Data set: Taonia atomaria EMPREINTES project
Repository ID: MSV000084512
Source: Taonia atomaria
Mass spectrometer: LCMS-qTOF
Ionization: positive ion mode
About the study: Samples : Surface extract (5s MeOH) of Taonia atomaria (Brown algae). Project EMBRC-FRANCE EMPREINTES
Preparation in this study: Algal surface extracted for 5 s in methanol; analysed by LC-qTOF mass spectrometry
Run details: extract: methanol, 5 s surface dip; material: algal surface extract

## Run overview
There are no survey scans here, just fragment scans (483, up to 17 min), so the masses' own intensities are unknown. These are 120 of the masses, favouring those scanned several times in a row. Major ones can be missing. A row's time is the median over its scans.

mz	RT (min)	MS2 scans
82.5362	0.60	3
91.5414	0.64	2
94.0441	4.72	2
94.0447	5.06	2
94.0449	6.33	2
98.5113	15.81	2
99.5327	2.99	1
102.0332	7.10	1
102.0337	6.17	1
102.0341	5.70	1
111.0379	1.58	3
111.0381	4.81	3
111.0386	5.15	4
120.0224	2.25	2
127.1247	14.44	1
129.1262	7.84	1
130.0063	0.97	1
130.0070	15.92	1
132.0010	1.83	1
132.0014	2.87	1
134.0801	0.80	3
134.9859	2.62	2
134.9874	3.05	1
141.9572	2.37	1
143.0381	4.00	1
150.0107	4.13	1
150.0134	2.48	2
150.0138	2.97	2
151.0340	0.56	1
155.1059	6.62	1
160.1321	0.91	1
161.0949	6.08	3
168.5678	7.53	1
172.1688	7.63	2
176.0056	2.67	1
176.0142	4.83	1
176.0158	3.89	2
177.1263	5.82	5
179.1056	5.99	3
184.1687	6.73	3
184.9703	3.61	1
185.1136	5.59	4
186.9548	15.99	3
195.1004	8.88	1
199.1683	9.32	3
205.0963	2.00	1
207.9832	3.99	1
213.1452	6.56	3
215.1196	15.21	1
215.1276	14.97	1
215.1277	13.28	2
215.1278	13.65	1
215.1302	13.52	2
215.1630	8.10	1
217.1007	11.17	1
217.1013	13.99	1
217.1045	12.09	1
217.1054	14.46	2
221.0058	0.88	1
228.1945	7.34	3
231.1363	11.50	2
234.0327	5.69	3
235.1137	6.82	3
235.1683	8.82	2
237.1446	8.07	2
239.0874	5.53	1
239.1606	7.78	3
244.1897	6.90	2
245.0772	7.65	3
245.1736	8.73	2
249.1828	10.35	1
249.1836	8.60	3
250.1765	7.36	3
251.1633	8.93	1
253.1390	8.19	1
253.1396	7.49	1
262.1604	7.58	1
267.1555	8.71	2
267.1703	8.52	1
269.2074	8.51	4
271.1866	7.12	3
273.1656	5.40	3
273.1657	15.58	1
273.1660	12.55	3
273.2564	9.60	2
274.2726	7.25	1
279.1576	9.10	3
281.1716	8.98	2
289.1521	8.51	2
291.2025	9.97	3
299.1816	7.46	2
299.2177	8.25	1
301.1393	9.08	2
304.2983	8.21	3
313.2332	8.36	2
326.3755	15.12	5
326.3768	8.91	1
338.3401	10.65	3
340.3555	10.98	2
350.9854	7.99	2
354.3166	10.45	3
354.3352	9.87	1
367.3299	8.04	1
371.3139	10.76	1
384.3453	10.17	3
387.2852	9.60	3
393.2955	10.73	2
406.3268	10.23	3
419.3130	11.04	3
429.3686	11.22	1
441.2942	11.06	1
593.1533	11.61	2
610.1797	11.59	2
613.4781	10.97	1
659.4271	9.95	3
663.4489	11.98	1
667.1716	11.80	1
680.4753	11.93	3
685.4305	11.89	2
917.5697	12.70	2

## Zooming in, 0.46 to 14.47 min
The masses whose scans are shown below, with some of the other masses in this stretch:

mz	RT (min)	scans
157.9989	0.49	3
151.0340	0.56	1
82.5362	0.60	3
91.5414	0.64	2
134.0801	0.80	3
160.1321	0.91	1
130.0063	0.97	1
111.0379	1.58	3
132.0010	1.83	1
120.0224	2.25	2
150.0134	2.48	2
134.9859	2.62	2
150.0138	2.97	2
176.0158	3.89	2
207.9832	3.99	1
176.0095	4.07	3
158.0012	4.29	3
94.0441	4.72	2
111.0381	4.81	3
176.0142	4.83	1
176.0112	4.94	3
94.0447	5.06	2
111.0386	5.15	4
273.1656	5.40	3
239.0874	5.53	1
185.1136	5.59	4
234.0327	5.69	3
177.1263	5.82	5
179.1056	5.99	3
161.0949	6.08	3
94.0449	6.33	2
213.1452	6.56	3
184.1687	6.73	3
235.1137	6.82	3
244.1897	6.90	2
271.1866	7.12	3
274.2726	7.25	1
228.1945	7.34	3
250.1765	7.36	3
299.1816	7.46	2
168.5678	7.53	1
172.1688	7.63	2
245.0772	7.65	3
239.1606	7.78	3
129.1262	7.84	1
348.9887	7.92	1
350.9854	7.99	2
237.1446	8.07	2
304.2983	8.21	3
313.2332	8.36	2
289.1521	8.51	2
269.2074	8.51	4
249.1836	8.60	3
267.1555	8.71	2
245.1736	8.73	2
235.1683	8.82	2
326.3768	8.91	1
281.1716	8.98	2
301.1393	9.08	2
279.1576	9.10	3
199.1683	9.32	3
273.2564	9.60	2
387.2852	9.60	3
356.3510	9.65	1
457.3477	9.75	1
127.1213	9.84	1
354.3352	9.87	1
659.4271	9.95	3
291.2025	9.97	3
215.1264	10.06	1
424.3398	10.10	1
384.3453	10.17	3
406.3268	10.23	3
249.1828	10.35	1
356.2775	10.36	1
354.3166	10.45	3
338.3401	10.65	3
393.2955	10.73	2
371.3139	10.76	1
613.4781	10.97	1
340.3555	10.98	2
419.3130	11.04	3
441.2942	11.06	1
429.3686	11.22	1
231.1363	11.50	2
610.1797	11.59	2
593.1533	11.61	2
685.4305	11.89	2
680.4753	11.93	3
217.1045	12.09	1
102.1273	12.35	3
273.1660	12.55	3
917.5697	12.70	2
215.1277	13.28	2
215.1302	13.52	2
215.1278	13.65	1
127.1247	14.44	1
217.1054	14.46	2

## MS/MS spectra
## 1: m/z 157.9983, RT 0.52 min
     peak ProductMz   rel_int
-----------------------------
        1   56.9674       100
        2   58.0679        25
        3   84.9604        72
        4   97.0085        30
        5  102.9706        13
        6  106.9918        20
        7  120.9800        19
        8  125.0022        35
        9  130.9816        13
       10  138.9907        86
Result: Probably not a sample metabolite as such: calcium adduct ion, CaC6H7ONa+. Confidence 0.85.

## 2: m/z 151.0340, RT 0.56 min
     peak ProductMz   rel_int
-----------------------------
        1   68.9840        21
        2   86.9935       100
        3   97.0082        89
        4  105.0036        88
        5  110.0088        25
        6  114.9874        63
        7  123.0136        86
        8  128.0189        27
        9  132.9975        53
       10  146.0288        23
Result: Probably not a sample metabolite as such: magnesium adduct ion, MgC5H7N2O2+. A better scan would help confirm this. Confidence 0.73.

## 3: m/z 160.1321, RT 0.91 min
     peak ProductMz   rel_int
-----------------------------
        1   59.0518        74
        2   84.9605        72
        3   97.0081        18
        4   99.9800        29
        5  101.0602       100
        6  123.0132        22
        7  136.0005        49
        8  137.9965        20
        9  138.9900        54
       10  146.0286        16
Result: Ion formula C8H18NO2+; adduct and structure open. Some main peaks are unassigned, so the spectrum may be mixed.

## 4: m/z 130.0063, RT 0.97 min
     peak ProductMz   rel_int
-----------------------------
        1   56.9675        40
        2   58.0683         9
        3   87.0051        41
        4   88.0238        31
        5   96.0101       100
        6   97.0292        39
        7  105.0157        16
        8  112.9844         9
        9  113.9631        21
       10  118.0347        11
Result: Formula: undetermined. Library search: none.

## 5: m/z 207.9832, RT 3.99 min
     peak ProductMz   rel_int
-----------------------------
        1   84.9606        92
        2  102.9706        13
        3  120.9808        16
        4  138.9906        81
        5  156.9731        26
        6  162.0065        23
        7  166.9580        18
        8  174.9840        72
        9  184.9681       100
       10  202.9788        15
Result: Reads as inorganic or metal-containing ion. Confidence 0.80.

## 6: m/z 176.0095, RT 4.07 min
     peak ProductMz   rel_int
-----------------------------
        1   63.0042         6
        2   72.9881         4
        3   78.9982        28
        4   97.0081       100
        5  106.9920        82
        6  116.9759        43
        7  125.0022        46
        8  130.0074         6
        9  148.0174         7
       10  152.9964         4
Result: Formula candidates: C5H7NO4P+ 0.28. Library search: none.

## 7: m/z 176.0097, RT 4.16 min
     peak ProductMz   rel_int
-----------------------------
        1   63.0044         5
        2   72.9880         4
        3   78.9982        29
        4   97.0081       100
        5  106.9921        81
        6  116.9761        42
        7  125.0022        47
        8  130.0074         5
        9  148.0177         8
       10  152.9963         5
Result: Formula candidates: C5H7NO4P+ 0.24. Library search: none.

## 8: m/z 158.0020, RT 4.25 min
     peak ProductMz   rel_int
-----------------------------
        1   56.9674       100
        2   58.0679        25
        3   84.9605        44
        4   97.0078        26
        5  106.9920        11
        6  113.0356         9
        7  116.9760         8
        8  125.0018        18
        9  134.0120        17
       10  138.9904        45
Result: Probably not a sample metabolite as such: calcium adduct ion, CaC6H4N3+. Confidence 0.68.

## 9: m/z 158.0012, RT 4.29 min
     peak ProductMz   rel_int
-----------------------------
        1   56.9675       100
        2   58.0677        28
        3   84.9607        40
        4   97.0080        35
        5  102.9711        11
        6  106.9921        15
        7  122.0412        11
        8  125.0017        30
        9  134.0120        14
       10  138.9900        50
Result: Probably not a sample metabolite as such: calcium adduct ion, CaC6H7ONa+. Confidence 0.85.

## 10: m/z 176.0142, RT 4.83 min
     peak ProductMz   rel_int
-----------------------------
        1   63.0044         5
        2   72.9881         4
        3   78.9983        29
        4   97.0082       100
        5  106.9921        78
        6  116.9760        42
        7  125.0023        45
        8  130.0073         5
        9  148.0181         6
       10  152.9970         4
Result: Probably not a sample metabolite as such: calcium adduct ion, CaC8H8O2+. Confidence 0.65.

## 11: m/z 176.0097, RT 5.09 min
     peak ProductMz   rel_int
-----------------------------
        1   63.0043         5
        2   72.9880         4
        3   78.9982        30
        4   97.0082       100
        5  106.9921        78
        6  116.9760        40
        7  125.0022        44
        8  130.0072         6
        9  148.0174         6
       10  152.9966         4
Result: Formula candidates: C5H7NO4P+ 0.26. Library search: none.

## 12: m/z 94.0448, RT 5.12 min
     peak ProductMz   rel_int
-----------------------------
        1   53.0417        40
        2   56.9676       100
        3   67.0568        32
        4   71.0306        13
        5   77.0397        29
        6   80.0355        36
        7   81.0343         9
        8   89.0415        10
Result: Formula: undetermined. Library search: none.

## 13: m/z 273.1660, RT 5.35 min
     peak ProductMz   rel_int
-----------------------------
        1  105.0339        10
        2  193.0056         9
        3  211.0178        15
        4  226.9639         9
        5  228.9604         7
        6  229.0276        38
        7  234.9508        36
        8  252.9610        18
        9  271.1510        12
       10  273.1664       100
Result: Formula: undetermined. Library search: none.

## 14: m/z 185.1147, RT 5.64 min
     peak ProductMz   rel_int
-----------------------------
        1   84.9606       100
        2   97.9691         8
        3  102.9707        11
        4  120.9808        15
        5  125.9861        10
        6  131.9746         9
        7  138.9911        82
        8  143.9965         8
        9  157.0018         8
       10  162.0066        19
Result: Best ion formula, uncertain: C10H17O3+. This spectrum alone may not be enough to confirm it. Some main peaks are unassigned, so the spectrum may be mixed.

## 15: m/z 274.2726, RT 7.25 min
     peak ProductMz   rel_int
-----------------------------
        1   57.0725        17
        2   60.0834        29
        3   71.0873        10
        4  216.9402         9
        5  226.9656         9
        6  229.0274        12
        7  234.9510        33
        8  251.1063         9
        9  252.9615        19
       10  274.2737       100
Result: Best ion formula, uncertain: C16H36NO2+.

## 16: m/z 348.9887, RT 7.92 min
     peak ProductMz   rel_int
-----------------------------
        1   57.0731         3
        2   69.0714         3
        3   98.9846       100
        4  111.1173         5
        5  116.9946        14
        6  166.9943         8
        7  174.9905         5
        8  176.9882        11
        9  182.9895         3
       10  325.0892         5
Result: Best ion formula, uncertain: C9H18Cl3NaO4P+. This spectrum alone may not be enough to confirm it.

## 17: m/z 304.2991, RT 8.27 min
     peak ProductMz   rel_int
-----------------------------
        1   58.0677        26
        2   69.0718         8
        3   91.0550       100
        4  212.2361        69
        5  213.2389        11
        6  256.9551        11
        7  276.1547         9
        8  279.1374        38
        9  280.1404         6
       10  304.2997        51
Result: Ion formula C21H38N+; adduct and structure open. Confidence 1.00. Class: Benzene and substituted derivatives.
Fragment ions: m/z 91.0550 C7H7+; m/z 212.2361 C14H30N+; m/z 304.2997 precursor

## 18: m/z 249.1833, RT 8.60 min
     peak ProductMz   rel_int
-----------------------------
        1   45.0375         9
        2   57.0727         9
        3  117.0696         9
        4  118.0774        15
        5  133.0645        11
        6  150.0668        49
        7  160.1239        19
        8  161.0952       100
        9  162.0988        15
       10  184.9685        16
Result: C16H25O2+; most likely C16H24O2 as [M+H]+. No structure assigned. Confidence 0.94.
Fragment ions: m/z 117.0696 C9H9+; m/z 133.0645 C9H9O+; m/z 161.0952 C11H13O+

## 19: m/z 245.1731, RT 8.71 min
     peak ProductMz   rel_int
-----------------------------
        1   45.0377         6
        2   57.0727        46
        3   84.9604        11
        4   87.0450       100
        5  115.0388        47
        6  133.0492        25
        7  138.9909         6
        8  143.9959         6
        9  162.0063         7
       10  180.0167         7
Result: C13H25O4+; most likely C13H24O4 as [M+H]+. No structure assigned. Confidence 0.96.
Fragment ions: m/z 87.0450 C4H7O2+; m/z 115.0388 C5H7O3+; m/z 133.0492 C5H9O4+

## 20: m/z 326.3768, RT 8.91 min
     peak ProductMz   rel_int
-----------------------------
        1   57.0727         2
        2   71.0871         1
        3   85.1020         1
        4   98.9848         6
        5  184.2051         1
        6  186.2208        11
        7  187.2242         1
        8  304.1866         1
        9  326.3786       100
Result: Didecyl-dimethylammonium, CCCCCCCCCC[N+](C)(C)CCCCCCCCCC or a close isomer (C22H48N, [M]+). Confidence 0.96. Class: Organonitrogen compounds.
Fragment ions: m/z 85.1020 C6H13+; m/z 184.2051 C12H26N+; m/z 186.2208 C12H28N+; m/z 326.3786 precursor

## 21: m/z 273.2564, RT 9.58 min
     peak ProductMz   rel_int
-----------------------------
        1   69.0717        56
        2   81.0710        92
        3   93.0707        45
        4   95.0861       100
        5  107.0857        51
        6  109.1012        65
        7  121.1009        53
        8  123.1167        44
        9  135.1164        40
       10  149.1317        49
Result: Ion formula C20H33+; adduct and structure open. Confidence 1.00.
Fragment ions: m/z 81.0710 C6H9+; m/z 93.0707 C7H9+; m/z 95.0861 C7H11+; m/z 107.0857 C8H11+; m/z 109.1012 C8H13+; m/z 121.1009 C9H13+; m/z 123.1167 C9H15+; m/z 135.1164 C10H15+; m/z 149.1317 C11H17+

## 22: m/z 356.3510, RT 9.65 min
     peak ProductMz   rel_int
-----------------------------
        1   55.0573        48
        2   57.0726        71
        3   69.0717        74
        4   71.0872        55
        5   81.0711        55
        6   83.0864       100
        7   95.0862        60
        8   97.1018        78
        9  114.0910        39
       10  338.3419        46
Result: C22H46NO2+; most likely C22H45NO2 as [M+H]+. No structure assigned. Confidence 0.91. Class: Fatty Acyls.
Fragment ions: m/z 81.0711 C6H9+; m/z 83.0864 C6H11+; m/z 95.0862 C7H11+; m/z 97.1018 C7H13+; m/z 114.0910 C6H12NO+; m/z 338.3419 C22H44NO+

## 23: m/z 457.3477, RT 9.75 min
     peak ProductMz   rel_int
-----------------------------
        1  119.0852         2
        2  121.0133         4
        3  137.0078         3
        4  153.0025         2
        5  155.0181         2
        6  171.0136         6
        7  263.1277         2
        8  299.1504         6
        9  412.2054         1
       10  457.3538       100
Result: Small ions: 119.0852 C9H11+. Formula: undetermined. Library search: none.

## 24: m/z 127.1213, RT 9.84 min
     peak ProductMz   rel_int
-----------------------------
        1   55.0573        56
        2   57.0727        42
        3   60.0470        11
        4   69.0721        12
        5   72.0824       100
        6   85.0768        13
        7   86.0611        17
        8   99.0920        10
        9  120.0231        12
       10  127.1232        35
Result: Small ions: 99.0920 C5H11N2+. Formula: undetermined. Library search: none.

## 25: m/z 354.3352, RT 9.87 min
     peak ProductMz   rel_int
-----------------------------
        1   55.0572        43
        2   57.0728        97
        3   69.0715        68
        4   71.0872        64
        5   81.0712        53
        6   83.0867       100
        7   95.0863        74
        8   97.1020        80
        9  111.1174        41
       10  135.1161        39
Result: Ion formula C22H44NO2+; adduct and structure open. Confidence 0.98.
Fragment ions: m/z 81.0712 C6H9+; m/z 83.0867 C6H11+; m/z 95.0863 C7H11+; m/z 97.1020 C7H13+; m/z 111.1174 C8H15+; m/z 135.1161 C10H15+

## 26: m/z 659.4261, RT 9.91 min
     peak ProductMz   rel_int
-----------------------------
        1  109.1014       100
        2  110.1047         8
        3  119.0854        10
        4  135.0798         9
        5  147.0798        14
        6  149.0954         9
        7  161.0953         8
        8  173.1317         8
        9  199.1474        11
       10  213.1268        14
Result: Fucoxanthin, C42H58O6, [M+H]+, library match (level 2). SMILES CC(=O)OC1CC(C)(C)C(=C=CC(C)=CC=CC(C)=CC=CC=C(C)C=CC=C(C)C(=O)CC23OC2(C)CC(O)CC3(C)C)C(C)(O)C1. Class: Lipids and lipid-like molecules / Prenol lipids.
Fragment ions: m/z 109.1014 C8H13+; m/z 119.0854 C9H11+; m/z 135.0798 C9H11O+; m/z 147.0798 C10H11O+; m/z 149.0954 C10H13O+; m/z 161.0953 C11H13O+; m/z 173.1317 C13H17+; m/z 199.1474 C15H19+; m/z 213.1268 C15H17O+

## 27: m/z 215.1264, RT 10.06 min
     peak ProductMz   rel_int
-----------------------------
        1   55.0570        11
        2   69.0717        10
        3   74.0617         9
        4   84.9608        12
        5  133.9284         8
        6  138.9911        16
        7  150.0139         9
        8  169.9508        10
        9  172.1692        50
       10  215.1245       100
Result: Best ion formula, uncertain: C9H20NaO4+. Some main peaks are unassigned, so the spectrum may be mixed.

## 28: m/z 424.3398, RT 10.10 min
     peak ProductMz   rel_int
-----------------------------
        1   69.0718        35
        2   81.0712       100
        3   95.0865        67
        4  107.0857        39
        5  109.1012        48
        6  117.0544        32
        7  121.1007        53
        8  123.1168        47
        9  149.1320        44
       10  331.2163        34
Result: C25H46NO4+; most likely C25H42O4 as [M+NH4]+. No structure assigned. Confidence 0.95. Class: Prenol lipids.
Fragment ions: m/z 81.0712 C6H9+; m/z 95.0865 C7H11+; m/z 107.0857 C8H11+; m/z 109.1012 C8H13+; m/z 117.0544 C5H9O3+; m/z 121.1007 C9H13+; m/z 123.1168 C9H15+; m/z 149.1320 C11H17+

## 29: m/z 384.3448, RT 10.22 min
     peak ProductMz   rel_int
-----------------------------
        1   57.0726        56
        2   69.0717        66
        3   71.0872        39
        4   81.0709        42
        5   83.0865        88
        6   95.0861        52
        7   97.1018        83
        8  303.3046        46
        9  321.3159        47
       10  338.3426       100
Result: C23H46NO3+; most likely C23H45NO3 as [M+H]+. No structure assigned. Confidence 0.98.
Fragment ions: m/z 81.0709 C6H9+; m/z 83.0865 C6H11+; m/z 95.0861 C7H11+; m/z 97.1018 C7H13+; m/z 303.3046 C22H39+; m/z 321.3159 C22H41O+; m/z 338.3426 C22H44NO+

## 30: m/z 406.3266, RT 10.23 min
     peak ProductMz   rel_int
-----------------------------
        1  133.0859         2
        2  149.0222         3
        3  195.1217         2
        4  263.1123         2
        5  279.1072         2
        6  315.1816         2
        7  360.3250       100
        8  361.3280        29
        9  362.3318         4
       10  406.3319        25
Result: Appears at about the same time as scan 29, and together they fit one molecule, C23H45NO3, as [M+H]+ there and [M+Na]+ here. So this ion is probably C23H45NNaO3+.
Fragment ions: m/z 360.3250 C22H43NNaO+; m/z 406.3319 precursor

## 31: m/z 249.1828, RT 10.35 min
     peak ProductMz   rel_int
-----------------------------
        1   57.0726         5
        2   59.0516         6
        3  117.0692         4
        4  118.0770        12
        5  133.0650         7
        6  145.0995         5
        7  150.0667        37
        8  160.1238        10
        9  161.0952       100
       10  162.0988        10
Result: C16H25O2+; most likely C16H24O2 as [M+H]+. No structure assigned. Confidence 0.83.
Fragment ions: m/z 117.0692 C9H9+; m/z 133.0650 C9H9O+; m/z 161.0952 C11H13O+

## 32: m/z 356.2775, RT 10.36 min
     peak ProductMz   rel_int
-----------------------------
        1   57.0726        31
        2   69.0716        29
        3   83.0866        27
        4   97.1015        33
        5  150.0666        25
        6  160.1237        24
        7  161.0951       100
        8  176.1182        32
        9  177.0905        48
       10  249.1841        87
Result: Best ion formula, uncertain: C20H38NO4+. Confidence 0.53.
Fragment ions: m/z 83.0866 C6H11+; m/z 97.1015 C7H13+; m/z 161.0951 C11H13O+; m/z 177.0905 C11H13O2+
Ranked candidates for C20H34O4 [M+NH4]+: 1,4-bis(2-tert-butylperoxypropan-2-yl)benzene, CC(C)(C)OOC(C)(C)c1ccc(C(C)(C)OOC(C)(C)C)cc1: 0.11; none of these: 0.89

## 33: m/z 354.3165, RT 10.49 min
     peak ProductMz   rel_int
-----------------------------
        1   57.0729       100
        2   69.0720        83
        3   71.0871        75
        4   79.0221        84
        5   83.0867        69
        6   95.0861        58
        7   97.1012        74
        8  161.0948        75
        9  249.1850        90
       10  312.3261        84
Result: Small ions: 97.1012 C7H13+, 95.0861 C7H11+, 83.0867 C6H11+. Formula: undetermined. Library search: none.

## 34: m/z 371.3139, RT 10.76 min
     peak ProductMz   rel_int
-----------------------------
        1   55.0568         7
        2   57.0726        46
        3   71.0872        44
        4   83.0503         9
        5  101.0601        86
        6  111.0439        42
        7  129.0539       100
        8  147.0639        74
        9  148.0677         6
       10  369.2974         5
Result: Level 2: Di(2-ethylhexyl) adipate | C22H42O4 | [M+H]+ | O=C(CCCCC(=O)OCC(CC)CCCC)OCC(CC)CCCC. Belongs to Lipids and lipid-like molecules > Fatty Acyls.
Fragment ions: m/z 83.0503 C5H7O+; m/z 101.0601 C5H9O2+; m/z 111.0439 C6H7O2+; m/z 129.0539 C6H9O3+

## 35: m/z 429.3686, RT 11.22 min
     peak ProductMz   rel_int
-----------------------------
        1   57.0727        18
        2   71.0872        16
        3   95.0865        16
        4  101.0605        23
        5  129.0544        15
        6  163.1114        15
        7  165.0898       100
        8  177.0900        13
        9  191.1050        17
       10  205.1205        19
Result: Ion formula C29H49O2+; adduct and structure open. Confidence 0.99. Class: Prenol lipids.
Fragment ions: m/z 95.0865 C7H11+; m/z 101.0605 C5H9O2+; m/z 163.1114 C11H15O+; m/z 165.0898 C10H13O2+; m/z 177.0900 C11H13O2+
Ranked candidates: Cc1c(C)c2c(c(C)c1O)C=CC(C)(CCCC(C)CCCC(C)CCCC(C)C)O2 as [M+H]+: 0.12; Tocopherylquinone, CC1=C(C)C(=O)C(CCC(C)(O)CCCC(C)CCCC(C)CCCC(C)C)=C(C)C1=O as [M+H-H2O]+: 0.09; Cc1c(C)c2c(c(C)c1O)CCC(C)(CCCC(C)CCCC(C)CCCC(C)(C)O)O2 as [M+H-H2O]+: 0.04; 13-hydroxy-alpha-tocopherol, Cc1c(C)c2c(c(C)c1O)CCC(C)(CCCC(C)CCCC(C)CCCC(C)CO)O2 as [M+H-H2O]+: 0.03; none of these: 0.72

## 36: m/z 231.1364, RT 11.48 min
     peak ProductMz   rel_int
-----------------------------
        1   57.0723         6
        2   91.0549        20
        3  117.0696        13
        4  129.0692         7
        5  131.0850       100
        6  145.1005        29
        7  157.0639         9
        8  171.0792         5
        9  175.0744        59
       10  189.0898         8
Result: Ion formula C15H19O2+; adduct and structure open. Confidence 1.00.
Fragment ions: m/z 91.0549 C7H7+; m/z 117.0696 C9H9+; m/z 129.0692 C10H9+; m/z 131.0850 C10H11+; m/z 145.1005 C11H13+; m/z 157.0639 C11H9O+; m/z 171.0792 C12H11O+; m/z 175.0744 C11H11O2+; m/z 189.0898 C12H13O2+

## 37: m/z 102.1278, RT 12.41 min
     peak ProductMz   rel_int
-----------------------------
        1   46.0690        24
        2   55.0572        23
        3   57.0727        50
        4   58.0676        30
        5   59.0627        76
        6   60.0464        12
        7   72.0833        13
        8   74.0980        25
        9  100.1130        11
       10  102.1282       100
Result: Ion formula C6H16N+; adduct and structure open. A better scan would help confirm this. Some main peaks are unassigned, so the spectrum may be mixed.

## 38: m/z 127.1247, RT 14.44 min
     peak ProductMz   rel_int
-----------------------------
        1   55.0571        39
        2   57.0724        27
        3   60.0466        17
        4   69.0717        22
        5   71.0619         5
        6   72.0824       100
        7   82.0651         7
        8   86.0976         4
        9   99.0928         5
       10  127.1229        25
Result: Small ions: 99.0928 C5H11N2+, 82.0651 C5H8N+. Formula: undetermined. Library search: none.

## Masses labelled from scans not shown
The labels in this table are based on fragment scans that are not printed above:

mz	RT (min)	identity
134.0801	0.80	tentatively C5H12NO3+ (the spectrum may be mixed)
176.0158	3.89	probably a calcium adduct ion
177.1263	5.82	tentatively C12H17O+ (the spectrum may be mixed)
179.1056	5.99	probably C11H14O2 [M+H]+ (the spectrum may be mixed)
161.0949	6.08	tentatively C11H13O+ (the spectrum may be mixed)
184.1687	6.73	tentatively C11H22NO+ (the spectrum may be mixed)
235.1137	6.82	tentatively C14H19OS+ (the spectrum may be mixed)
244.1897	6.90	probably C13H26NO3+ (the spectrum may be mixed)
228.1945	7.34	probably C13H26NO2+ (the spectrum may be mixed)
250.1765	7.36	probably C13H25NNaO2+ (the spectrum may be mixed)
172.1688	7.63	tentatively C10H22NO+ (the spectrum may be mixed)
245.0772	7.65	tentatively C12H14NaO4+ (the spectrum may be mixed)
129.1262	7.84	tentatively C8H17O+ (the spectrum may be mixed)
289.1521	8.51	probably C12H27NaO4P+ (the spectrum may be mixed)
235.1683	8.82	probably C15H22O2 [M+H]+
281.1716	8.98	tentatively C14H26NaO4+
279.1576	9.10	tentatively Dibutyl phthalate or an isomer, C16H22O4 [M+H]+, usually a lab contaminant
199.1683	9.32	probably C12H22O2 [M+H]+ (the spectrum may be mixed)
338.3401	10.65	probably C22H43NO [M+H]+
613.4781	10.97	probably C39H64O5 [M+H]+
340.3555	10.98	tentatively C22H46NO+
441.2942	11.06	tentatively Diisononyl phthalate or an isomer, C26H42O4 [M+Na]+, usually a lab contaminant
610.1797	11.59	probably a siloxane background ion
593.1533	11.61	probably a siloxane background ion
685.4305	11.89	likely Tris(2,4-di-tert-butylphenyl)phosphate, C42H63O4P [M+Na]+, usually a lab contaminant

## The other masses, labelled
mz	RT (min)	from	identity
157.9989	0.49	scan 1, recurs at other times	probably a calcium adduct ion (perhaps background, or a peak's tail)
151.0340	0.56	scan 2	probably a magnesium adduct ion
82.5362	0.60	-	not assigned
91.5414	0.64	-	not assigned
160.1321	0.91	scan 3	probably C8H18NO2+ (the spectrum may be mixed)
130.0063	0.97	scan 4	not assigned
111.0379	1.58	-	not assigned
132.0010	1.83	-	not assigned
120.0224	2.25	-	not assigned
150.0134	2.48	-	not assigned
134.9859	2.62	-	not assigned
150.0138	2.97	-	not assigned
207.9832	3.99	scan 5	probably an inorganic or metal-containing ion
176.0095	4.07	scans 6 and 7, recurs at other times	not assigned (perhaps background, or a peak's tail)
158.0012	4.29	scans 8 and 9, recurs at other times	probably a calcium adduct ion (perhaps background, or a peak's tail)
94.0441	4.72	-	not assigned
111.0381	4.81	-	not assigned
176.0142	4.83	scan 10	probably a calcium adduct ion
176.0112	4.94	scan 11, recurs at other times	not assigned (perhaps background, or a peak's tail)
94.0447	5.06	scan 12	not assigned
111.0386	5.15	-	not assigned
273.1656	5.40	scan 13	not assigned
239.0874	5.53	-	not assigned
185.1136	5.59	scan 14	tentatively C10H17O3+ (the spectrum may be mixed)
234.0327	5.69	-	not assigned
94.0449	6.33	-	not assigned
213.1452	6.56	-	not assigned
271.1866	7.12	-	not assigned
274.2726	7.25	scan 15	tentatively C16H36NO2+
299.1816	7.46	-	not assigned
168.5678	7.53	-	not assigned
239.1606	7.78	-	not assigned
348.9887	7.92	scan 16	tentatively C9H18Cl3NaO4P+
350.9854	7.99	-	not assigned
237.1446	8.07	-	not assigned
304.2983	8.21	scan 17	C21H38N+
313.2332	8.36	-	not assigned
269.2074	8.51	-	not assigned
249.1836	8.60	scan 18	probably C16H24O2 [M+H]+
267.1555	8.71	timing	probably [M+Na]+ of the molecule that gives 245.1736 (C13H24O4)
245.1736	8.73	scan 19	probably C13H24O4 [M+H]+
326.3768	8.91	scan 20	Didecyl-dimethylammonium or an isomer, C22H48N [M]+, usually a lab contaminant
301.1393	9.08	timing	probably [M+Na]+ of the molecule that gives 279.1576 (tentatively Dibutyl phthalate or an isomer), usually a lab contaminant
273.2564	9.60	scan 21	C20H33+
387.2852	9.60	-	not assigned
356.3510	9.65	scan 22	probably C22H45NO2 [M+H]+
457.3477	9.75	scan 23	not assigned
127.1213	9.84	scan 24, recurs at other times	not assigned (perhaps background, or a peak's tail)
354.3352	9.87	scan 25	C22H44NO2+
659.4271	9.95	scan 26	putatively Fucoxanthin, C42H58O6 [M+H]+
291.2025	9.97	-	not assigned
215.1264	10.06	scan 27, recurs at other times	tentatively C9H20NaO4+ (the spectrum may be mixed) (perhaps background, or a peak's tail)
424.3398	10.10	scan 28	probably C25H42O4 [M+NH4]+
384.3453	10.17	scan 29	probably C23H45NO3 [M+H]+
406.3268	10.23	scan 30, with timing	probably [M+Na]+ of the molecule that gives 384.3453 (C23H45NO3)
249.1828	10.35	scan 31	probably C16H24O2 [M+H]+
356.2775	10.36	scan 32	tentatively C20H38NO4+
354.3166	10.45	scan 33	not assigned
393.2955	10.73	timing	probably [M+Na]+ of the molecule that gives 371.3139 (putatively Di(2-ethylhexyl) adipate), usually a lab contaminant
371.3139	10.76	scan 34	putatively Di(2-ethylhexyl) adipate, C22H42O4 [M+H]+, usually a lab contaminant
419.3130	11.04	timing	probably [M+H]+ of the molecule that gives 441.2942 (tentatively Diisononyl phthalate or an isomer), usually a lab contaminant
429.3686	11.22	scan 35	C29H49O2+
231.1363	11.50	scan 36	C15H19O2+
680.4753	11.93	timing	probably [M+NH4]+ of the molecule that gives 685.4305 (likely Tris(2,4-di-tert-butylphenyl)phosphate), usually a lab contaminant
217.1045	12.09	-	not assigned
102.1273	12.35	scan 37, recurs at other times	probably C6H16N+ (the spectrum may be mixed) (perhaps background, or a peak's tail)
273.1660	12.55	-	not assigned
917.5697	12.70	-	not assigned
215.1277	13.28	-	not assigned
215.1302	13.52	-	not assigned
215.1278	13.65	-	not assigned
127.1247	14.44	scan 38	not assigned
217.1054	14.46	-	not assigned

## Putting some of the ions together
- At 8.73 min, 2 masses probably come from one molecule, C13H24O4: 245.1736 [M+H]+ and 267.1555 [M+Na]+.
- At 9.10 min, 2 masses probably come from one molecule, tentatively Dibutyl phthalate or an isomer (C16H22O4), usually a lab contaminant: 279.1576 [M+H]+ and 301.1393 [M+Na]+.
- At 10.17 min, 2 masses probably come from one molecule, C23H45NO3: 384.3453 [M+H]+ and 406.3268 [M+Na]+.
- At 10.76 min, 2 masses probably come from one molecule, putatively Di(2-ethylhexyl) adipate (C22H42O4), usually a lab contaminant: 371.3139 [M+H]+ and 393.2955 [M+Na]+.
- At 11.06 min, 2 masses probably come from one molecule, tentatively Diisononyl phthalate or an isomer (C26H42O4), usually a lab contaminant: 441.2942 [M+Na]+ and 419.3130 [M+H]+.
- At 11.89 min, 2 masses probably come from one molecule, likely Tris(2,4-di-tert-butylphenyl)phosphate (C42H63O4P), usually a lab contaminant: 685.4305 [M+Na]+ and 680.4753 [M+NH4]+.